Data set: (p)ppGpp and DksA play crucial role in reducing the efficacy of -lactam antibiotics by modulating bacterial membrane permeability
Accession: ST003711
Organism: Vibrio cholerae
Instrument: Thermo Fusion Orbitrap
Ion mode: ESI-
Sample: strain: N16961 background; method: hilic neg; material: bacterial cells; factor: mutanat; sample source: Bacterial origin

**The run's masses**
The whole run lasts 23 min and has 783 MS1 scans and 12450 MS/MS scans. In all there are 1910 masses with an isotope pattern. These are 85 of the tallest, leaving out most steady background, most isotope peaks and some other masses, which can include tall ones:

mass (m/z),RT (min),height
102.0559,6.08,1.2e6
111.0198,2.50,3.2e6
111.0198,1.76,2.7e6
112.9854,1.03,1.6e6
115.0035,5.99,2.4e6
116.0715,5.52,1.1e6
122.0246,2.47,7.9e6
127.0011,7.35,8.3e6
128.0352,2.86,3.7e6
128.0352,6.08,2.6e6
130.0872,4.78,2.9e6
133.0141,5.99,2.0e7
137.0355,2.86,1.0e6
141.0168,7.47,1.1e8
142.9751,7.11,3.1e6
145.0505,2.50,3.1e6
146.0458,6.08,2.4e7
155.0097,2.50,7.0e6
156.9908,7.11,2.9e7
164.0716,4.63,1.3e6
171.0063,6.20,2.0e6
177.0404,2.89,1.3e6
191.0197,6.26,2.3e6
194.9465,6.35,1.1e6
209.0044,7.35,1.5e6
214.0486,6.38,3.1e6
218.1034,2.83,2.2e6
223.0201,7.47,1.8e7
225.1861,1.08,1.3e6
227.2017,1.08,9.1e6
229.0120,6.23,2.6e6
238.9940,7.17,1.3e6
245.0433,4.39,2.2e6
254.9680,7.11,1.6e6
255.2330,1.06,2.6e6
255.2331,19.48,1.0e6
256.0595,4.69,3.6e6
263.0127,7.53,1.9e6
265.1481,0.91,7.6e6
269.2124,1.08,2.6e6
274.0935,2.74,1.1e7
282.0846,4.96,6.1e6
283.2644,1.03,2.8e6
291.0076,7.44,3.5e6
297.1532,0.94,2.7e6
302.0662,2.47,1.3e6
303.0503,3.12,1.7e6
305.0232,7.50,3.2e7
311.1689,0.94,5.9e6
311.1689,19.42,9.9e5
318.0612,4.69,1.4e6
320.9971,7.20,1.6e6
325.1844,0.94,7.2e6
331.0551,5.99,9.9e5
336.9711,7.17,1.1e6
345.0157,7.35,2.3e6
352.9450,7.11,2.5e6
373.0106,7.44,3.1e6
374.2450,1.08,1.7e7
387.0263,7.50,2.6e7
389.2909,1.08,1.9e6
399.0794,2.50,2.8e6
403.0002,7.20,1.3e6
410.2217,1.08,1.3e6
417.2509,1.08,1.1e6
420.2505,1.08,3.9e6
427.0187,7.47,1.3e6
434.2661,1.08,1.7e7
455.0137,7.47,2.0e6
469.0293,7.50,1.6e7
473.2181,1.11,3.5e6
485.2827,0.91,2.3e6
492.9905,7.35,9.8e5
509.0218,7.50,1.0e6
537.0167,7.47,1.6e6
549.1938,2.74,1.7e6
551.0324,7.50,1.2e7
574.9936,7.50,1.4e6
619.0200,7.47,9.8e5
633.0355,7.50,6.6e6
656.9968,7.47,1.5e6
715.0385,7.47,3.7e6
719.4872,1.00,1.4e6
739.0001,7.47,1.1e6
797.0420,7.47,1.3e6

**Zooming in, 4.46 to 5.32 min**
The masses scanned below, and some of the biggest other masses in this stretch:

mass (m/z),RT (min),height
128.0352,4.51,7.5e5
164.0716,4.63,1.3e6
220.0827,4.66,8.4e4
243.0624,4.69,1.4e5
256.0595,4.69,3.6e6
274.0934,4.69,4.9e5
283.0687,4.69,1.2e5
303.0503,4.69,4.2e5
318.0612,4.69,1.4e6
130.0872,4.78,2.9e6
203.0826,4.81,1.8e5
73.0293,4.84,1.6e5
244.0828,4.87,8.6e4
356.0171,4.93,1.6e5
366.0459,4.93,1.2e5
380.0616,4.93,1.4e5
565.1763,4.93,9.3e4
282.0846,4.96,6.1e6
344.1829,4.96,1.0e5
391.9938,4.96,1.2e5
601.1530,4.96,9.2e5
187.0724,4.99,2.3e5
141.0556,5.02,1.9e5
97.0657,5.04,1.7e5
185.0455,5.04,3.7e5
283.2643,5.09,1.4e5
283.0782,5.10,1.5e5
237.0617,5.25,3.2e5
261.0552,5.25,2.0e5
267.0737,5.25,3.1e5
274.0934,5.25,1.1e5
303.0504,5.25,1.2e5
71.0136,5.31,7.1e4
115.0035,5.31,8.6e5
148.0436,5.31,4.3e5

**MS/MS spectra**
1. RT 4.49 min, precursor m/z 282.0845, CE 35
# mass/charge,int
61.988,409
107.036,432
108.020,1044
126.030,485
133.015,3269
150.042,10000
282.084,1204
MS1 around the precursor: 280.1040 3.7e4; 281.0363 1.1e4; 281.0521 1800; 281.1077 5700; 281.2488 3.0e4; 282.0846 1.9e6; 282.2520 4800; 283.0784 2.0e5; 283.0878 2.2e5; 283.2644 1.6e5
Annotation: [M-H]- of Guanosine (C10H13N5O5); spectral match. Nc1nc(=O)c2ncn(C3OC(CO)C(O)C3O)c2[nH]1 Regioisomers cannot be ruled out by MS2.
Peak assignments:
  107.036 C4H3N4-
  108.020 C4H2N3O-
  126.030 C4H4N3O2-
  150.042 C5H4N5O- from *n1cnc2c(=O)nc(N)[nH]c21
  282.084 C10H12N5O5- precursor

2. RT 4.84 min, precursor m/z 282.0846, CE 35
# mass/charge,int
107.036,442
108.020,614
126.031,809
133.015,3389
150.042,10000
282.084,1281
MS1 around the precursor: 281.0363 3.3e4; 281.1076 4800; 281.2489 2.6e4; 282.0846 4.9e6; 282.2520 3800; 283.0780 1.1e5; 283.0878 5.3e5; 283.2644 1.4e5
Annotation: C10H13N5O5, seen as [M-H]-. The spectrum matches Guanosine, [nH]1c(N)nc(=O)c2ncn(C3OC(CO)C(O)C3O)c12 (MSI level 2). Class: Nucleosides, nucleotides, and analogues > Purine nucleosides.
Peak assignments:
  107.036 C4H3N4-
  108.020 C4H2N3O-
  126.031 C4H4N3O2-
  150.042 C5H4N5O- from *n1cnc2c(=O)nc(N)[nH]c21
  282.084 C10H12N5O5- precursor

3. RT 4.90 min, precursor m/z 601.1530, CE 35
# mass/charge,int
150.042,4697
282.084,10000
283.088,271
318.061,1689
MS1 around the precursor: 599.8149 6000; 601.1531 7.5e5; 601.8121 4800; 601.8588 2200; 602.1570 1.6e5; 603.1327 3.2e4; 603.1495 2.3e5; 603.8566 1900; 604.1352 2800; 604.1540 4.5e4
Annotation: Composition C20H26ClN10O10-; not identified further. Another ion of the same compound would help confirm this.
Peak assignments:
  150.042 C5H4N5O-

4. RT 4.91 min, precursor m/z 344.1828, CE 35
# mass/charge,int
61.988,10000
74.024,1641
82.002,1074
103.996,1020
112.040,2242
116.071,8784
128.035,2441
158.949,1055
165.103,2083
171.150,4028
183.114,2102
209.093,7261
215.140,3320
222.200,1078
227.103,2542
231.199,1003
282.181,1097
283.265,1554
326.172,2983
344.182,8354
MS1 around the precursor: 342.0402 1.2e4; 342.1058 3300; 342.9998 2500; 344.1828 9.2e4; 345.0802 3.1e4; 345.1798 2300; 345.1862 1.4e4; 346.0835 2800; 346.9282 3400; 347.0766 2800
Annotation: Composition C15H26N3O6-; not identified further. Likely class: Carboxylic acids and derivatives.
Peak assignments:
  74.024 C2H4NO2-
  112.040 C5H6NO2-
  116.071 C5H10NO2-
  128.035 C5H6NO3-
  165.103 C9H13N2O-
  171.150 C9H19N2O-
  183.114 C9H15N2O2-
  209.093 C10H13N2O3-
  215.140 C10H19N2O3-
  227.103 C10H15N2O4-
  282.181 C14H24N3O3- (loss of CH2O3)
  326.172 C15H24N3O5- (loss of H2O)
  344.182 C15H26N3O6- precursor

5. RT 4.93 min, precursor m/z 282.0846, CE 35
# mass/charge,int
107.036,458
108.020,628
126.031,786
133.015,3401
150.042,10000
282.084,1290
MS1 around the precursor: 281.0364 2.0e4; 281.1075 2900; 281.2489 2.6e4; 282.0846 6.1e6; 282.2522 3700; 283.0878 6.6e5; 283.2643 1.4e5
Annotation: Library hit: Guanosine; C10H13N5O5; [M-H]-; Nc1nc(=O)c2ncn(C3OC(CO)C(O)C3O)c2[nH]1.
Peak assignments:
  107.036 C4H3N4-
  108.020 C4H2N3O-
  126.031 C4H4N3O2-
  150.042 C5H4N5O- from *n1cnc2c(=O)nc(N)[nH]c21
  282.084 C10H12N5O5- precursor

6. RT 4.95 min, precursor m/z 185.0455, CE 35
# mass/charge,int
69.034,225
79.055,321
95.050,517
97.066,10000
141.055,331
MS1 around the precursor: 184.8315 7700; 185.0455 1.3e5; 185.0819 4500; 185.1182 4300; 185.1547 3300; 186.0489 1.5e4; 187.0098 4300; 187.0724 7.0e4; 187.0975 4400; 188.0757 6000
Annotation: Ion C8H9O5-, likely [M-H]- of C8H10O5; structure open.
Peak assignments:
  95.050 C6H7O- (loss of C2H2O4)
  97.066 C6H9O- (loss of C2O4)
Possible structures for C8H10O5 [M-H]- (probability):
  3-(2-hydroxy-4-methyl-5-oxo-2H-furan-3-yl)propanoic acid, CC1=C(CCC(=O)O)C(O)OC1=O 10%
  none of these 90%

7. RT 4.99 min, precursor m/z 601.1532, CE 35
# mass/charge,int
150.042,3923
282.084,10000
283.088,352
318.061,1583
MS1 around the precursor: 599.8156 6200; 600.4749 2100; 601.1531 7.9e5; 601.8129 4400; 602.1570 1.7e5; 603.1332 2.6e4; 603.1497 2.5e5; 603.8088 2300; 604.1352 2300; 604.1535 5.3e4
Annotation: Composition C20H26ClN10O10-; not identified further. Another ion of the same compound would help confirm this.
Peak assignments:
  150.042 C5H4N5O-

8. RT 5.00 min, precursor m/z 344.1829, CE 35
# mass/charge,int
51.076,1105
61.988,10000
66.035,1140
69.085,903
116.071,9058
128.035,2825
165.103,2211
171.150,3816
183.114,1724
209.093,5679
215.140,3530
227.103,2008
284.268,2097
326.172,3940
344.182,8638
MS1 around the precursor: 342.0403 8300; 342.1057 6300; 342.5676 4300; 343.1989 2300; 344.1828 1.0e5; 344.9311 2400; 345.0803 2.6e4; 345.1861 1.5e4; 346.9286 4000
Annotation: Composition C15H26N3O6-; not identified further. Likely class: Carboxylic acids and derivatives.
Peak assignments:
  66.035 C4H4N-
  116.071 C5H10NO2-
  128.035 C5H6NO3-
  165.103 C9H13N2O-
  171.150 C9H19N2O-
  183.114 C9H15N2O2-
  209.093 C10H13N2O3-
  215.140 C10H19N2O3-
  227.103 C10H15N2O4-
  344.182 C15H26N3O6- precursor

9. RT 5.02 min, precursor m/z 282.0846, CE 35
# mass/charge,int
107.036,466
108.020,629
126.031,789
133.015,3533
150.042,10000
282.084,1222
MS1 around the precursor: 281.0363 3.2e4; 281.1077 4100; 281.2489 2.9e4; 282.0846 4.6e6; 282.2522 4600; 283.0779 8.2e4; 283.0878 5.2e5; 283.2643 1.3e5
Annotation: Level 2: Guanosine | C10H13N5O5 | [M-H]- | Nc1nc(=O)c2ncn(C3OC(CO)C(O)C3O)c2[nH]1.
Peak assignments:
  107.036 C4H3N4-
  108.020 C4H2N3O-
  126.031 C4H4N3O2-
  150.042 C5H4N5O- from *n1cnc2c(=O)nc(N)[nH]c21
  282.084 C10H12N5O5- precursor

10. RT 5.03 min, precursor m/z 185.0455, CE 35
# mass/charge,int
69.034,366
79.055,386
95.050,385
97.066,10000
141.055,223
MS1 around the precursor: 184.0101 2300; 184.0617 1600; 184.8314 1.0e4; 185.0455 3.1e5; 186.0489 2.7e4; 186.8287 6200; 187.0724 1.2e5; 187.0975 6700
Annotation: Ion C8H9O5-, likely [M-H]- of C8H10O5; structure open.
Peak assignments:
  97.066 C6H9O- (loss of C2O4)
Possible structures for C8H10O5 [M-H]- (probability):
  3-(2-hydroxy-4-methyl-5-oxo-2H-furan-3-yl)propanoic acid, CC1=C(CCC(=O)O)C(O)OC1=O 10%
  none of these 90%

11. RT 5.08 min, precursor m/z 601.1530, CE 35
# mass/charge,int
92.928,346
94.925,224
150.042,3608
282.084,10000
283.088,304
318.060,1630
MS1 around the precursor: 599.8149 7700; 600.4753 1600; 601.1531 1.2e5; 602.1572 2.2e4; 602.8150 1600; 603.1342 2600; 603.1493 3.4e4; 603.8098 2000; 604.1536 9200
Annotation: Composition C20H26ClN10O10-; not identified further. Another ion of the same compound would help confirm this.
Peak assignments:
  150.042 C5H4N5O-

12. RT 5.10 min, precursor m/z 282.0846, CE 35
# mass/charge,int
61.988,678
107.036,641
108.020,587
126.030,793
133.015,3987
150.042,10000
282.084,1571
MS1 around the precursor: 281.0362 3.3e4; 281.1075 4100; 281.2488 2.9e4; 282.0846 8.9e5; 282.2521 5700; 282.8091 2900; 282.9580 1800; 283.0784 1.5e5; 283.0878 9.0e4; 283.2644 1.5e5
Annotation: Level 2: Guanosine | C10H13N5O5 | [M-H]- | Nc1nc(=O)c2ncn(C3OC(CO)C(O)C3O)c2[nH]1.
Peak assignments:
  107.036 C4H3N4-
  108.020 C4H2N3O-
  126.030 C4H4N3O2-
  150.042 C5H4N5O- from *n1cnc2c(=O)nc(N)[nH]c21
  282.084 C10H12N5O5- precursor

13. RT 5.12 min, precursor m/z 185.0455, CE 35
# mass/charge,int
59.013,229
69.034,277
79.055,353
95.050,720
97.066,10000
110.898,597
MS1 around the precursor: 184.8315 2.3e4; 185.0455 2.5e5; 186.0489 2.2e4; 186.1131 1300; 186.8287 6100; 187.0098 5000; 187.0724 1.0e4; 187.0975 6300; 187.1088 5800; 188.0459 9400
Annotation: Ion C8H9O5-, likely [M-H]- of C8H10O5; structure open.
Peak assignments:
  95.050 C6H7O- (loss of C2H2O4)
  97.066 C6H9O- (loss of C2O4)
Possible structures for C8H10O5 [M-H]- (probability):
  3-(2-hydroxy-4-methyl-5-oxo-2H-furan-3-yl)propanoic acid, CC1=C(CCC(=O)O)C(O)OC1=O 10%
  none of these 90%

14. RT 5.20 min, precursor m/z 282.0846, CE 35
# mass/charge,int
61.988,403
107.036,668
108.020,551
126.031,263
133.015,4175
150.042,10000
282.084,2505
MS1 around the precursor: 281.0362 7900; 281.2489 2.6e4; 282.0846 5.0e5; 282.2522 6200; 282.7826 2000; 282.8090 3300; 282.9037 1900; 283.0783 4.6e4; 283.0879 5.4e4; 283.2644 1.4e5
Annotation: Level 2: Guanosine | C10H13N5O5 | [M-H]- | c1(=O)nc(N)[nH]c2c1ncn2C1OC(CO)C(O)C1O No standard was run, so an isomer is possible.
Peak assignments:
  107.036 C4H3N4-
  108.020 C4H2N3O-
  126.031 C4H4N3O2-
  150.042 C5H4N5O- from *n1cnc2c(=O)nc(N)[nH]c21
  282.084 C10H12N5O5- precursor

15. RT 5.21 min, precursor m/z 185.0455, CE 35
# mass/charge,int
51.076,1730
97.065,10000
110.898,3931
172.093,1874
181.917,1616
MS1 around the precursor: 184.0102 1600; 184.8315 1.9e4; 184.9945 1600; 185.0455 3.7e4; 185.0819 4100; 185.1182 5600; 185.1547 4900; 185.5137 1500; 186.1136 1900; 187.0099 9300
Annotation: Ion C8H9O5-, likely [M-H]- of C8H10O5; structure open. The spectrum may be mixed.
Peak assignments:
  97.065 C6H9O- (loss of C2O4)

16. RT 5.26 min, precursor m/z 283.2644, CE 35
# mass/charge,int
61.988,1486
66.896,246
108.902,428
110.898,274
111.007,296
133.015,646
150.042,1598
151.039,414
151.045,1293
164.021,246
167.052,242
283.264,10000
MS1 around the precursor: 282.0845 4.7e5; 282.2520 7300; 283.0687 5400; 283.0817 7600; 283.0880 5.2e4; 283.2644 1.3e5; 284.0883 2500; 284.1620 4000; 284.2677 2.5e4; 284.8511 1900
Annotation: Tentative composition C18H35O2-.

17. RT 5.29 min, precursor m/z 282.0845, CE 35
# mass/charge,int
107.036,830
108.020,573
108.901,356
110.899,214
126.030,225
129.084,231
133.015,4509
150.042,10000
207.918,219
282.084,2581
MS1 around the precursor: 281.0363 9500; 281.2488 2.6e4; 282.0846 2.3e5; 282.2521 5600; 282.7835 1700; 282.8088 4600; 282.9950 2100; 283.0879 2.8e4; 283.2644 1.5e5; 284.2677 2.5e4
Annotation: Level 2: Guanosine | C10H13N5O5 | [M-H]- | Nc1nc(=O)c2ncn(C3OC(CO)C(O)C3O)c2[nH]1.
Peak assignments:
  107.036 C4H3N4-
  108.020 C4H2N3O-
  126.030 C4H4N3O2-
  150.042 C5H4N5O- from *n1cnc2c(=O)nc(N)[nH]c21
  282.084 C10H12N5O5- precursor

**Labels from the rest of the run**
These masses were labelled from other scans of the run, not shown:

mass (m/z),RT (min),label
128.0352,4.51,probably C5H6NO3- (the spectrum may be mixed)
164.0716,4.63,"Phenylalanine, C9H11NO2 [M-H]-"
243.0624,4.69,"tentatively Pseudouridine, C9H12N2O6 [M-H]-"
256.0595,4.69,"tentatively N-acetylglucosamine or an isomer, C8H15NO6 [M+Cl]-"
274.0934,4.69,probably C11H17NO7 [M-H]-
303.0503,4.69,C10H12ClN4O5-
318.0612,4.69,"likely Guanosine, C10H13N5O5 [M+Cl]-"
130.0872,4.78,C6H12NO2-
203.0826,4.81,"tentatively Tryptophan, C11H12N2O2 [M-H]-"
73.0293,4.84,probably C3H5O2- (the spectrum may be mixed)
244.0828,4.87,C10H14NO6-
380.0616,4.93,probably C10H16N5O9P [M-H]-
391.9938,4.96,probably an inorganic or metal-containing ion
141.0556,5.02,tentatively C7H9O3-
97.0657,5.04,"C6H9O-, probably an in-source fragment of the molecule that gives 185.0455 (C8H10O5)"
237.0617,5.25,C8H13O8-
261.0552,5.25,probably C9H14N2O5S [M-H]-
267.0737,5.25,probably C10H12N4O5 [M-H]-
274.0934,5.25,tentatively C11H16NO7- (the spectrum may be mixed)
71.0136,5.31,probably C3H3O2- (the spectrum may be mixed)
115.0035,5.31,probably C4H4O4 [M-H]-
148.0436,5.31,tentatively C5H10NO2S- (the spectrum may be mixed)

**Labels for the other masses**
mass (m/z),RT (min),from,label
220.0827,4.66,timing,probably [M-H]- of the molecule that gives 256.0595 (tentatively N-acetylglucosamine or an isomer)
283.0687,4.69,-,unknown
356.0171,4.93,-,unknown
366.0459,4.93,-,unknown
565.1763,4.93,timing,probably [2M-H]- of the molecule that gives 282.0846 (putatively Guanosine)
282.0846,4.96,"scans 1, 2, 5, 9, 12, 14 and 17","putatively Guanosine, C10H13N5O5 [M-H]-"
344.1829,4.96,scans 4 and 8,C15H26N3O6-
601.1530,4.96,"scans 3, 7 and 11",probably C20H26ClN10O10-
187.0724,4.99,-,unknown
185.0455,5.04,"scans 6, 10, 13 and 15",probably C8H10O5 [M-H]-
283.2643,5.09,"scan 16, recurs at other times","tentatively C18H35O2- (perhaps background, or a peak's tail)"
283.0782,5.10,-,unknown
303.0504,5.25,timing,probably [M+Cl]- of the molecule that gives 267.0737 (C10H12N4O5)

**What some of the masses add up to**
- At 4.69 min, 2 masses probably come from one molecule, tentatively N-acetylglucosamine or an isomer (C8H15NO6): 256.0595 [M+Cl]- and 220.0827 [M-H]-.
- At 4.96 min, 2 masses probably come from one molecule, putatively Guanosine (C10H13N5O5): 282.0846 [M-H]- and 565.1763 [2M-H]-.
- At 5.04 min, 2 masses probably come from one molecule, C8H10O5: 185.0455 [M-H]- and 97.0657 fragment.
- At 5.25 min, 2 masses probably come from one molecule, C10H12N4O5: 267.0737 [M-H]- and 303.0504 [M+Cl]-.